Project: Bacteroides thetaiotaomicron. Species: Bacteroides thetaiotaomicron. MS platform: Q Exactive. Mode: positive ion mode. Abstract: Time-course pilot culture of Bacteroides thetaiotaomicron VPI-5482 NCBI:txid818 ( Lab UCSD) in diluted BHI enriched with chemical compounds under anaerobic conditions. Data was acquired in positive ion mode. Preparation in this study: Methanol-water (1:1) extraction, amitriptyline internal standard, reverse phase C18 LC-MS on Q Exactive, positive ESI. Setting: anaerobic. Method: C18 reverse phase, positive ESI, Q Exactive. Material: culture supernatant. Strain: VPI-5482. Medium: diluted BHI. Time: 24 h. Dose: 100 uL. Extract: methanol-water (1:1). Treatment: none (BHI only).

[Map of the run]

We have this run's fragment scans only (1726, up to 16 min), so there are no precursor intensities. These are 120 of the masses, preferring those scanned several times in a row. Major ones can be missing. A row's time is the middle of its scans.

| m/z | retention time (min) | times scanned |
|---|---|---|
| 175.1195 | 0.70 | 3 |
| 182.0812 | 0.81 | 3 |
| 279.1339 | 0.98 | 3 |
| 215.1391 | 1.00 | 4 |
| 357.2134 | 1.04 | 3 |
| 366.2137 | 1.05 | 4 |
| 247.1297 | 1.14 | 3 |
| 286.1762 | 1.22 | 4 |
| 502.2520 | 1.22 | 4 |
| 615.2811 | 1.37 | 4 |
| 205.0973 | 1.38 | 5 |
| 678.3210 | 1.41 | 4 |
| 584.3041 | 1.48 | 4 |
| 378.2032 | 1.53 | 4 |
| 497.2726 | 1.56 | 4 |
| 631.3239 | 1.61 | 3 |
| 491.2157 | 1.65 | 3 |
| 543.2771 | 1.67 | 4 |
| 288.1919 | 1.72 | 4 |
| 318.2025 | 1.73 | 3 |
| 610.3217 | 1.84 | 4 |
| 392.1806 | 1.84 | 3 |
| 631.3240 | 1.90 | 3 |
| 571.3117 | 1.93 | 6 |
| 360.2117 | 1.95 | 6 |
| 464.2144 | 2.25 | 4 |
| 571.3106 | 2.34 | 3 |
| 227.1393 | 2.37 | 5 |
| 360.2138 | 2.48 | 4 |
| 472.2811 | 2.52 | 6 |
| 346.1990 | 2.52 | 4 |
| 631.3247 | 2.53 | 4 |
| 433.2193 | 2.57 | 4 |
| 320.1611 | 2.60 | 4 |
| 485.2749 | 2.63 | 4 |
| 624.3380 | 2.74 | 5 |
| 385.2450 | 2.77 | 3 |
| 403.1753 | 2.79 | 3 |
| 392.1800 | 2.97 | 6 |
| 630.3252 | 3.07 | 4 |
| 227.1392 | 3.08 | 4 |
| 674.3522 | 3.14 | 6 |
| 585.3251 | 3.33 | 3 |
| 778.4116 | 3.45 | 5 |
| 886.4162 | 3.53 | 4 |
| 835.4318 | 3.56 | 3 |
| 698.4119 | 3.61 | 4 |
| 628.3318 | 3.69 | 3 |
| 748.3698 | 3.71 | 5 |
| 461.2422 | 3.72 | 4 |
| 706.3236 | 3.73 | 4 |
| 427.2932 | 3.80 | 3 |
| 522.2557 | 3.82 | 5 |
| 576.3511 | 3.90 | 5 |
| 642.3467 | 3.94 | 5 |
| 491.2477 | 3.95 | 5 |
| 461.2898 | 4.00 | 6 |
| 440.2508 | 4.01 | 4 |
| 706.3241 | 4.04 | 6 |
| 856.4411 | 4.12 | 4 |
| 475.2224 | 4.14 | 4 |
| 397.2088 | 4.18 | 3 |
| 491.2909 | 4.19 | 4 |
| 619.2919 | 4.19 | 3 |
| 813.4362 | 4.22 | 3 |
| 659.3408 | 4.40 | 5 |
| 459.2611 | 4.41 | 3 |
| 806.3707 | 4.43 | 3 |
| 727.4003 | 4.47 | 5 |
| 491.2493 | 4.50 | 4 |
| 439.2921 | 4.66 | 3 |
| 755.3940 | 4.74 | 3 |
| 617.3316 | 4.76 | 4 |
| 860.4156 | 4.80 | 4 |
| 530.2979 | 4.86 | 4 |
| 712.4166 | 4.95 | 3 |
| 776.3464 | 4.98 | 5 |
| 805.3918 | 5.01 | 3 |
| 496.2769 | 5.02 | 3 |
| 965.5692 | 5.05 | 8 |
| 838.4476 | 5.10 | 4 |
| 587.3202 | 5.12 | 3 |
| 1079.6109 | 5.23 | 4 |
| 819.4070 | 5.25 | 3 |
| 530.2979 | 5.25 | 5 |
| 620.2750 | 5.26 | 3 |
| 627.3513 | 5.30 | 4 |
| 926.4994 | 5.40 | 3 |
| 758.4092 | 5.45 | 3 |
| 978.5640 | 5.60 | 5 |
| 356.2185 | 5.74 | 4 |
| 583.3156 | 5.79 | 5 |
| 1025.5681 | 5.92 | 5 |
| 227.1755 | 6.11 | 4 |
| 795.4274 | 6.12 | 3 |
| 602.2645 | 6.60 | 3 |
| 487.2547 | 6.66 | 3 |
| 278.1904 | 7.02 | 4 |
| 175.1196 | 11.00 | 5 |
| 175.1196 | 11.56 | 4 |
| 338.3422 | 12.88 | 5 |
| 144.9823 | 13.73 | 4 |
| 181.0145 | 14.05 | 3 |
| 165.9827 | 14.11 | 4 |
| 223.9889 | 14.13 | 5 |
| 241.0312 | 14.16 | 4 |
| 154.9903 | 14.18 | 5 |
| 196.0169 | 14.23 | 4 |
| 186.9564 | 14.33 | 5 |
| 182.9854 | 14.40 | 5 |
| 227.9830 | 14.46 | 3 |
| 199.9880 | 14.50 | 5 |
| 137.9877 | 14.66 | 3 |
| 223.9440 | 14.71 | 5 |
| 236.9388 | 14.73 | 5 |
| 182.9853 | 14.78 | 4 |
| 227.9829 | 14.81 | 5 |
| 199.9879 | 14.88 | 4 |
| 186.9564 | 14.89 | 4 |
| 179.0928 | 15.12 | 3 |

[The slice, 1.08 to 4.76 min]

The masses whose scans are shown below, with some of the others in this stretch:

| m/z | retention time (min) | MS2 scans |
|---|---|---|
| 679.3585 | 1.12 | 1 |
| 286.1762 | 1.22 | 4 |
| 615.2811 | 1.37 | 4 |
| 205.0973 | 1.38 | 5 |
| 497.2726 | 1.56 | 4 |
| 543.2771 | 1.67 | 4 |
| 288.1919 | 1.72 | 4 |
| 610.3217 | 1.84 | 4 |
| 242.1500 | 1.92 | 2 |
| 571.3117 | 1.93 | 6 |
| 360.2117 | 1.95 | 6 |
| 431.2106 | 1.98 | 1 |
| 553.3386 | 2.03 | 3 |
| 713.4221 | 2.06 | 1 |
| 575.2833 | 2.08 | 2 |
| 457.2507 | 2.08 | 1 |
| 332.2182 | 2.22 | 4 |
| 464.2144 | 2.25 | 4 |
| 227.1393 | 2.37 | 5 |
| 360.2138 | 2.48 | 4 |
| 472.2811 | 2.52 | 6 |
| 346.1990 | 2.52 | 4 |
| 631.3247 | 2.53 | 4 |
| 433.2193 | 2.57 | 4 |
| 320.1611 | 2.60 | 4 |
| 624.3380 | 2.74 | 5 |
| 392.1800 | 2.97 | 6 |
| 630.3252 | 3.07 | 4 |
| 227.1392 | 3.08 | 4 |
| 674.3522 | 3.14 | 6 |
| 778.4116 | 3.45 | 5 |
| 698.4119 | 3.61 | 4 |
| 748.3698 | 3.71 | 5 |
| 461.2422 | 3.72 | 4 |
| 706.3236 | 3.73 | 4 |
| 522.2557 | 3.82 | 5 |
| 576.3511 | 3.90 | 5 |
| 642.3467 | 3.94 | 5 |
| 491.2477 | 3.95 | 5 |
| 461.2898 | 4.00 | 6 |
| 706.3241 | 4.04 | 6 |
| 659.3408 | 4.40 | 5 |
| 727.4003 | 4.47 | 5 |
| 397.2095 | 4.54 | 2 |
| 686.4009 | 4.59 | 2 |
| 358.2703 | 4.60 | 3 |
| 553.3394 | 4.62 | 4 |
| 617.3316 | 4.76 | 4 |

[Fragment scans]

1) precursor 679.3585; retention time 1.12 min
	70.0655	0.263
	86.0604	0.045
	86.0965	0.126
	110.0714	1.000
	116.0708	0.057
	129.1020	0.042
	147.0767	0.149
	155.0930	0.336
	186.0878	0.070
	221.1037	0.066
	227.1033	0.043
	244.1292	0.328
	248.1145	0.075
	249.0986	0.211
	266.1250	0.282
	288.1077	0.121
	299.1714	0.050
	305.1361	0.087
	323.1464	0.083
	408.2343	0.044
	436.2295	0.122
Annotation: By mass alone: 155.0930 C6H11N4O+, 147.0767 C5H11N2O3+, 116.0708 C5H10NO2+, 110.0714 C5H8N3+, 86.0965 C5H12N+, 70.0655 C4H8N+. Often a marker: 110.0714 (histidine immonium), 70.0655 (proline immonium); isomers are possible. No formula scored well. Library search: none.

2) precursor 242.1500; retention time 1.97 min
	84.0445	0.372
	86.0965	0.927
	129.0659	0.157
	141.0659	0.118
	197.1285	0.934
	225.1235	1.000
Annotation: Tentatively CC(C)CC1NC(=O)C(CCC(N)=O)NC1=O or a related isomer (C11H19N3O3, [M+H]+). Class: Carboxylic acids and derivatives.
Peak formulas, by exact mass:
84.0445 C4H6NO+
86.0965 C5H12N+
129.0659 C5H9N2O2+
141.0659 C6H9N2O2+
197.1285 C10H17N2O2+
225.1235 C11H17N2O3+

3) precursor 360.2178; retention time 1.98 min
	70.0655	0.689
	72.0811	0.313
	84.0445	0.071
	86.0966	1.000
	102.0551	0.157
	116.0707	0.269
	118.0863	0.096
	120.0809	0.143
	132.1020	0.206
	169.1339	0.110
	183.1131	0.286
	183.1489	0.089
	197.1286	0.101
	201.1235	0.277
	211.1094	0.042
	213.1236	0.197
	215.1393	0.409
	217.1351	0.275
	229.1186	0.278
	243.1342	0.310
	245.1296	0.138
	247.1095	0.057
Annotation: By mass alone: 169.1339 C9H17N2O+, 132.1020 C6H14NO2+, 120.0809 C8H10N+, 118.0863 C5H12NO2+, 116.0707 C5H10NO2+, 102.0551 C4H8NO2+, 86.0966 C5H12N+, 84.0445 C4H6NO+, 72.0811 C4H10N+, 70.0655 C4H8N+. Often a marker: 86.0966 (leucine or isoleucine immonium), 70.0655 (proline immonium); isomers are possible. No formula scored well. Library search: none.

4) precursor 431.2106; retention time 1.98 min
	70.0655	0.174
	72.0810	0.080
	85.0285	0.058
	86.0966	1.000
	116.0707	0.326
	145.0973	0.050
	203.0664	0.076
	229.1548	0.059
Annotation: By mass alone: 116.0707 C5H10NO2+, 86.0966 C5H12N+, 85.0285 C4H5O2+, 72.0810 C4H10N+, 70.0655 C4H8N+. Often a marker: 86.0966 (leucine or isoleucine immonium), 70.0655 (proline immonium); isomers are possible. No formula scored well. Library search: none.

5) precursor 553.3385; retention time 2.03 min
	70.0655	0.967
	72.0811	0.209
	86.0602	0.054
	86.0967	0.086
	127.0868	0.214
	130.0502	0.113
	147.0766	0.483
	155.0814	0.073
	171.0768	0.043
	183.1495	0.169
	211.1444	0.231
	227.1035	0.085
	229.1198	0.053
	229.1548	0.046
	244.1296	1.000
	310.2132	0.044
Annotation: By mass alone: 155.0814 C7H11N2O2+, 147.0766 C5H11N2O3+, 130.0502 C5H8NO3+, 127.0868 C6H11N2O+, 86.0967 C5H12N+, 86.0602 C4H8NO+, 72.0811 C4H10N+, 70.0655 C4H8N+. Often a marker: 70.0655 (proline immonium); isomers are possible. Tentative formulas, best first: C31H45N4O5+ 0.22. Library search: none.

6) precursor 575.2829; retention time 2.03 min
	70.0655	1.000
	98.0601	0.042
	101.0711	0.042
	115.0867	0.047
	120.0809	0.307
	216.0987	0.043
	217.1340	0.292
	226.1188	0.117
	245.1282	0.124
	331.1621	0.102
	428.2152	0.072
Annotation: [M+H]+ of C27H38N6O8; probably NC(=O)CCC(NC(=O)C1CCCN1C(=O)C1CCCN1C(=O)C(N)Cc1ccccc1)C(=O)NC(CO)C(=O)O or a near isomer. Class: Polypeptides.
Peak formulas, by exact mass:
70.0655 C4H8N+
98.0601 C5H8NO+
101.0711 C4H9N2O+
115.0867 C5H11N2O+
120.0809 C8H10N+
216.0987 C8H14N3O4+
217.1340 C13H17N2O+
226.1188 C10H16N3O3+
245.1282 C14H17N2O2+
331.1621 C13H23N4O6+
428.2152 C18H30N5O7+

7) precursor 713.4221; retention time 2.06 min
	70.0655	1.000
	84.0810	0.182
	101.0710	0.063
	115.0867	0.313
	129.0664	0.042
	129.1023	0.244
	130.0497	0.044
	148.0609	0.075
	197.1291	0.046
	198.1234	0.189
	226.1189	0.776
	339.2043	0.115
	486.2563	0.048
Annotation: Ion C32H57N8O10+, likely [M+H]+ of C32H56N8O10; structure open. Class: Carboxylic acids and derivatives.
Peak formulas, by exact mass:
70.0655 C4H8N+
84.0810 C5H10N+
101.0710 C4H9N2O+
115.0867 C5H11N2O+
129.0664 C5H9N2O2+
129.1023 C6H13N2O+
130.0497 C5H8NO3+
197.1291 C10H17N2O2+
198.1234 C9H16N3O2+
226.1189 C10H16N3O3+
339.2043 C17H23N8+
486.2563 C21H36N5O8+

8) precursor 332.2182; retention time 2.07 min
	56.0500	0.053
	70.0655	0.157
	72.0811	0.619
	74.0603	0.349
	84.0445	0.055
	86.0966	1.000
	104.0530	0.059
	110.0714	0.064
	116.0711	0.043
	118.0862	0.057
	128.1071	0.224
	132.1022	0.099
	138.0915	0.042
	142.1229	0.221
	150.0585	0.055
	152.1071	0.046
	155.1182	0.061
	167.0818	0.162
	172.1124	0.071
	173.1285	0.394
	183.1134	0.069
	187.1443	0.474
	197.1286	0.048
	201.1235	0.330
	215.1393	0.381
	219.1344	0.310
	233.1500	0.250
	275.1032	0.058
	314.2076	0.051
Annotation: Ion C15H30N3O5+, likely [M+H]+ of C15H29N3O5; structure open. Class: Polypeptides.
Ranked candidates for C15H29N3O5 [M+H]+:
Leu-Thr-Val, CC(C)CC(N)C(=O)NC(C(=O)NC(C(=O)O)C(C)C)C(C)O 7%
Val-Thr-Leu, CC(C)CC(NC(=O)C(NC(=O)C(N)C(C)C)C(C)O)C(=O)O 7%
other 86%
Peak formulas, by exact mass:
56.0500 C3H6N+
70.0655 C4H8N+
72.0811 C4H10N+
74.0603 C3H8NO+
84.0445 C4H6NO+
86.0966 C5H12N+
110.0714 C5H8N3+
116.0711 C5H10NO2+
118.0862 C5H12NO2+
128.1071 C7H14NO+
132.1022 C6H14NO2+
138.0915 C8H12NO+
142.1229 C8H16NO+
152.1071 C9H14NO+
155.1182 C8H15N2O+
167.0818 C8H11N2O2+
172.1124 C12H14N+
173.1285 C8H17N2O2+
183.1134 C9H15N2O2+
187.1443 C9H19N2O2+
197.1286 C10H17N2O2+
201.1235 C9H17N2O3+
215.1393 C10H19N2O3+
219.1344 C9H19N2O4+
233.1500 C10H21N2O4+
314.2076 C15H28N3O4+

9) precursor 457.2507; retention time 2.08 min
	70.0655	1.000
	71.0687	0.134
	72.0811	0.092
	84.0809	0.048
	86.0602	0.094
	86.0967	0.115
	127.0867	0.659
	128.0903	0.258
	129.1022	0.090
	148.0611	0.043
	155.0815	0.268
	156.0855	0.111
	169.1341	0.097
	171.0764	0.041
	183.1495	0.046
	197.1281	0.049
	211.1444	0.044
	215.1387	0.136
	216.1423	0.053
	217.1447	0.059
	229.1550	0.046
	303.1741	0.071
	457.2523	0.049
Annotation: Ion formula probably C20H34N5O7+. The selected precursor is its M+1 isotope peak.

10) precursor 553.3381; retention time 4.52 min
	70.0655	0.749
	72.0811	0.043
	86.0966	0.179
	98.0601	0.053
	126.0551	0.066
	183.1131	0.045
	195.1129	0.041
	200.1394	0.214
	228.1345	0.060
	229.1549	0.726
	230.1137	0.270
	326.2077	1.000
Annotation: By mass alone: 126.0551 C6H8NO2+, 98.0601 C5H8NO+, 86.0966 C5H12N+, 70.0655 C4H8N+. Often a marker: 86.0966 (leucine or isoleucine immonium), 70.0655 (proline immonium); isomers are possible. No formula scored well. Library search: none.

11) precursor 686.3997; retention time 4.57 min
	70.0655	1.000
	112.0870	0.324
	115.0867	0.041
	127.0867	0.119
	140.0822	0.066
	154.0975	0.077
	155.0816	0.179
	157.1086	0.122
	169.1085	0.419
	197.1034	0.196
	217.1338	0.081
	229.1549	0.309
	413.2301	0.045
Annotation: Tentatively CCC(C)C(NC(=O)C1CCCN1C(=O)C(Cc1ccccc1)NC(=O)C1CCCN1C(=O)CNC(=O)C(N)CCCNC(=N)N)C(=O)O or a related isomer (C33H51N9O7, [M+H]+). Class: Polypeptides.
Peak formulas, by exact mass:
70.0655 C4H8N+
112.0870 C5H10N3+
115.0867 C5H11N2O+
127.0867 C6H11N2O+
140.0822 C6H10N3O+
154.0975 C7H12N3O+
155.0816 C7H11N2O2+
157.1086 C6H13N4O+
169.1085 C7H13N4O+
197.1034 C8H13N4O2+
217.1338 C13H17N2O+
229.1549 C11H21N2O3+

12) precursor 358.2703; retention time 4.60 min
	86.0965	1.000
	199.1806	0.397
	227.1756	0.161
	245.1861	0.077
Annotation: Ion C18H36N3O4+, likely [M+H]+ of C18H35N3O4; structure open.
Ranked candidates for C18H35N3O4 [M+H]+:
Leu-leu-leu, CC(C)CC(N)C(=O)NC(CC(C)C)C(=O)NC(CC(C)C)C(=O)O 15%
Ile-Ile-Ile, CCC(C)C(N)C(=O)NC(C(=O)NC(C(=O)O)C(C)CC)C(C)CC 4%
other 81%
Peak formulas, by exact mass:
86.0965 C5H12N+
199.1806 C11H23N2O+
227.1756 C12H23N2O2+
245.1861 C12H25N2O3+

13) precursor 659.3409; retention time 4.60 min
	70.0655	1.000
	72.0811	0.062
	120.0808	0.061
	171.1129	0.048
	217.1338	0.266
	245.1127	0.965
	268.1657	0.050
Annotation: [M+H]+ of C32H46N6O9; probably CC(NC(=O)C(N)C(C)C)C(=O)N1CCCC1C(=O)NC(Cc1ccccc1)C(=O)N1CCCC1C(=O)NC(CCC(=O)O)C(=O)O or a near isomer. Class: Carboxylic acids and derivatives.
Peak formulas, by exact mass:
70.0655 C4H8N+
72.0811 C4H10N+
120.0808 C8H10N+
171.1129 C8H15N2O2+
217.1338 C13H17N2O+
245.1127 C10H17N2O5+
268.1657 C13H22N3O3+

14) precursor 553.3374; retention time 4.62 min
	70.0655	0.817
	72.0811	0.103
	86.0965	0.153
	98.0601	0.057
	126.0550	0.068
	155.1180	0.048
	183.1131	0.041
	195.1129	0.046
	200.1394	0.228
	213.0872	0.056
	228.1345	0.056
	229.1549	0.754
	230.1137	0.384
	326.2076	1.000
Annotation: By mass alone: 126.0550 C6H8NO2+, 98.0601 C5H8NO+, 86.0965 C5H12N+, 72.0811 C4H10N+, 70.0655 C4H8N+. Often a marker: 86.0965 (leucine or isoleucine immonium), 70.0655 (proline immonium); isomers are possible. No formula scored well. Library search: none.

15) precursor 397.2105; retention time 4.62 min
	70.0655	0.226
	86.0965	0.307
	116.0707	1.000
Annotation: Ion C18H29N4O6+, likely [M+H]+ of C18H28N4O6; structure open. Class: Polypeptides.
Ranked candidates for C18H28N4O6 [M+H]+:
CC(C)CC(NC(=O)CNC(=O)C1CCC(=O)N1)C(=O)N1CCCC1C(=O)O (in silico) 14%
CCC(C)C(NC(=O)CNC(=O)C1CCC(=O)N1)C(=O)N1CCCC1C(=O)O (in silico) 6%
other 80%
Peak formulas, by exact mass:
70.0655 C4H8N+
86.0965 C5H12N+
116.0707 C5H10NO2+

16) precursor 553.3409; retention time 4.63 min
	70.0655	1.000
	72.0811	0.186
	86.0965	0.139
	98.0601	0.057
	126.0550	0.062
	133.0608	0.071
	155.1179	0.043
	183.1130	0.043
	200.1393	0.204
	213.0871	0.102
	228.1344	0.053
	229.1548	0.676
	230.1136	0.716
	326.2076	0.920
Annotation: By mass alone: 126.0550 C6H8NO2+, 98.0601 C5H8NO+, 86.0965 C5H12N+, 72.0811 C4H10N+, 70.0655 C4H8N+. Often a marker: 70.0655 (proline immonium); isomers are possible. No formula scored well. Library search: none.

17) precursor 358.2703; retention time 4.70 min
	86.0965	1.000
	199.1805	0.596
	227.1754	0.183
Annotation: Ion C18H36N3O4+, likely [M+H]+ of C18H35N3O4; structure open.
Ranked candidates for C18H35N3O4 [M+H]+:
Leu-leu-leu, CC(C)CC(N)C(=O)NC(CC(C)C)C(=O)NC(CC(C)C)C(=O)O 15%
Ile-Ile-Ile, CCC(C)C(N)C(=O)NC(C(=O)NC(C(=O)O)C(C)CC)C(C)CC 4%
other 81%
Peak formulas, by exact mass:
86.0965 C5H12N+
199.1805 C11H23N2O+
227.1754 C12H23N2O2+

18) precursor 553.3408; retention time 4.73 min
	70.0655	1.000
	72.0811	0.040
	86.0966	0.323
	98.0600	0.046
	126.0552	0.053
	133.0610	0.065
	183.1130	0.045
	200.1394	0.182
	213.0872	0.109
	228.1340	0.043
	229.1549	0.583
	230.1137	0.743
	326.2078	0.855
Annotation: By mass alone: 126.0552 C6H8NO2+, 86.0966 C5H12N+, 70.0655 C4H8N+. Often a marker: 86.0966 (leucine or isoleucine immonium), 70.0655 (proline immonium); isomers are possible. No formula scored well. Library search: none.

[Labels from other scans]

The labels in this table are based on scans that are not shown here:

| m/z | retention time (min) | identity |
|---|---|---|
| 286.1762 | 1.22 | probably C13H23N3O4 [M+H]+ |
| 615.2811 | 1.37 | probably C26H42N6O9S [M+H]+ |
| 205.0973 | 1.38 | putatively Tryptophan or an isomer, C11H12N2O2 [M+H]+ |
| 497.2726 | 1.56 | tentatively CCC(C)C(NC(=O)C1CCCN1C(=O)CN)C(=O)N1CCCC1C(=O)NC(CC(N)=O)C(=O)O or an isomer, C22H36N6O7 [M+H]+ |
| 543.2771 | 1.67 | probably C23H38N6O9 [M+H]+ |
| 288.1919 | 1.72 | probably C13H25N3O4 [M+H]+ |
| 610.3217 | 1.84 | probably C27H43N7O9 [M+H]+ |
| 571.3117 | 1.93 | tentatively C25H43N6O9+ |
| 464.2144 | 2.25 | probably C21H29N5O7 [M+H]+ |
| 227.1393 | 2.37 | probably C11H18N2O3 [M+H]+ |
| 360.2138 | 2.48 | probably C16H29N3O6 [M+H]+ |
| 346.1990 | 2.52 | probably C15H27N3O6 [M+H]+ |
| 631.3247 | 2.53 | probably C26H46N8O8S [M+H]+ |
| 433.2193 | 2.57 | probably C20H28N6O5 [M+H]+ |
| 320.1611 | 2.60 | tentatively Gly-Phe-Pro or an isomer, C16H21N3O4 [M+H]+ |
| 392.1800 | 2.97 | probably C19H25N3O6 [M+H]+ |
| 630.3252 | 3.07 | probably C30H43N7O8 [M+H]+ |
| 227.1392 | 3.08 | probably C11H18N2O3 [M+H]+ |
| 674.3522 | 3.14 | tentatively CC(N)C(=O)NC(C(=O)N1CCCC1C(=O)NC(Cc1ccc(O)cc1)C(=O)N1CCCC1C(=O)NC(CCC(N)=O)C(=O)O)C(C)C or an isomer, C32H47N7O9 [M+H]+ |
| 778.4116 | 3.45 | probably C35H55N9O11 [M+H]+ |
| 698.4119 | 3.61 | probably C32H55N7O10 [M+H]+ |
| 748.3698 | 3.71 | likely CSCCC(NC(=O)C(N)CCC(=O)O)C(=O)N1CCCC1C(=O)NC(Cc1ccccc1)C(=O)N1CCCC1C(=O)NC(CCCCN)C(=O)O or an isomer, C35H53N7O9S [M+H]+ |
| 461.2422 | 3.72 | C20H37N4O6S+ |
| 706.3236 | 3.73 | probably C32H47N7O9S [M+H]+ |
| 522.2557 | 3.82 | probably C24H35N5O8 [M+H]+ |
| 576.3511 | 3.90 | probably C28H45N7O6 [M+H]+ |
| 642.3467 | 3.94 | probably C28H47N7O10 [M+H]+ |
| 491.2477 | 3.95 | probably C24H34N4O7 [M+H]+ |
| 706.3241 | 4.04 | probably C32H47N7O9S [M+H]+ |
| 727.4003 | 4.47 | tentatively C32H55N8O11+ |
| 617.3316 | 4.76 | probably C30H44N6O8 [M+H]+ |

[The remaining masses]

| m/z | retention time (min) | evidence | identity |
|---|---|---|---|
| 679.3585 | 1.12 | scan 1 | unlabelled |
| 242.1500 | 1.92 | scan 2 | tentatively CC(C)CC1NC(=O)C(CCC(N)=O)NC1=O or an isomer, C11H19N3O3 [M+H]+ |
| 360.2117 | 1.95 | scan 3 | unlabelled |
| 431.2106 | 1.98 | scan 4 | unlabelled |
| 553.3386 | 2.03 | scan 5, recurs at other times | unlabelled (perhaps background, or a peak's tail) |
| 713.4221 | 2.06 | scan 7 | probably C32H56N8O10 [M+H]+ |
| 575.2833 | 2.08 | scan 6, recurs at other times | likely NC(=O)CCC(NC(=O)C1CCCN1C(=O)C1CCCN1C(=O)C(N)Cc1ccccc1)C(=O)NC(CO)C(=O)O or an isomer, C27H38N6O8 [M+H]+ (perhaps background, or a peak's tail) |
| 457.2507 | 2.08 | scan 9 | perhaps an isotope peak of C20H34N5O7+ |
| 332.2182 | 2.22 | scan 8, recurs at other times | probably C15H29N3O5 [M+H]+ (perhaps background, or a peak's tail) |
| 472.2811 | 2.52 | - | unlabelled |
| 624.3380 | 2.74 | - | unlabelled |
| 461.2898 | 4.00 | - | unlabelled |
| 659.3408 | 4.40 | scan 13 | likely CC(NC(=O)C(N)C(C)C)C(=O)N1CCCC1C(=O)NC(Cc1ccccc1)C(=O)N1CCCC1C(=O)NC(CCC(=O)O)C(=O)O or an isomer, C32H46N6O9 [M+H]+ |
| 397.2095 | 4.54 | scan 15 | probably C18H28N4O6 [M+H]+ |
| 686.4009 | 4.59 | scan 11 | tentatively CCC(C)C(NC(=O)C1CCCN1C(=O)C(Cc1ccccc1)NC(=O)C1CCCN1C(=O)CNC(=O)C(N)CCCNC(=N)N)C(=O)O or an isomer, C33H51N9O7 [M+H]+ |
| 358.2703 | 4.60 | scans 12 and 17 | probably C18H35N3O4 [M+H]+ |
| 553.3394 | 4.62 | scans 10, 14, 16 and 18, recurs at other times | unlabelled (perhaps background, or a peak's tail) |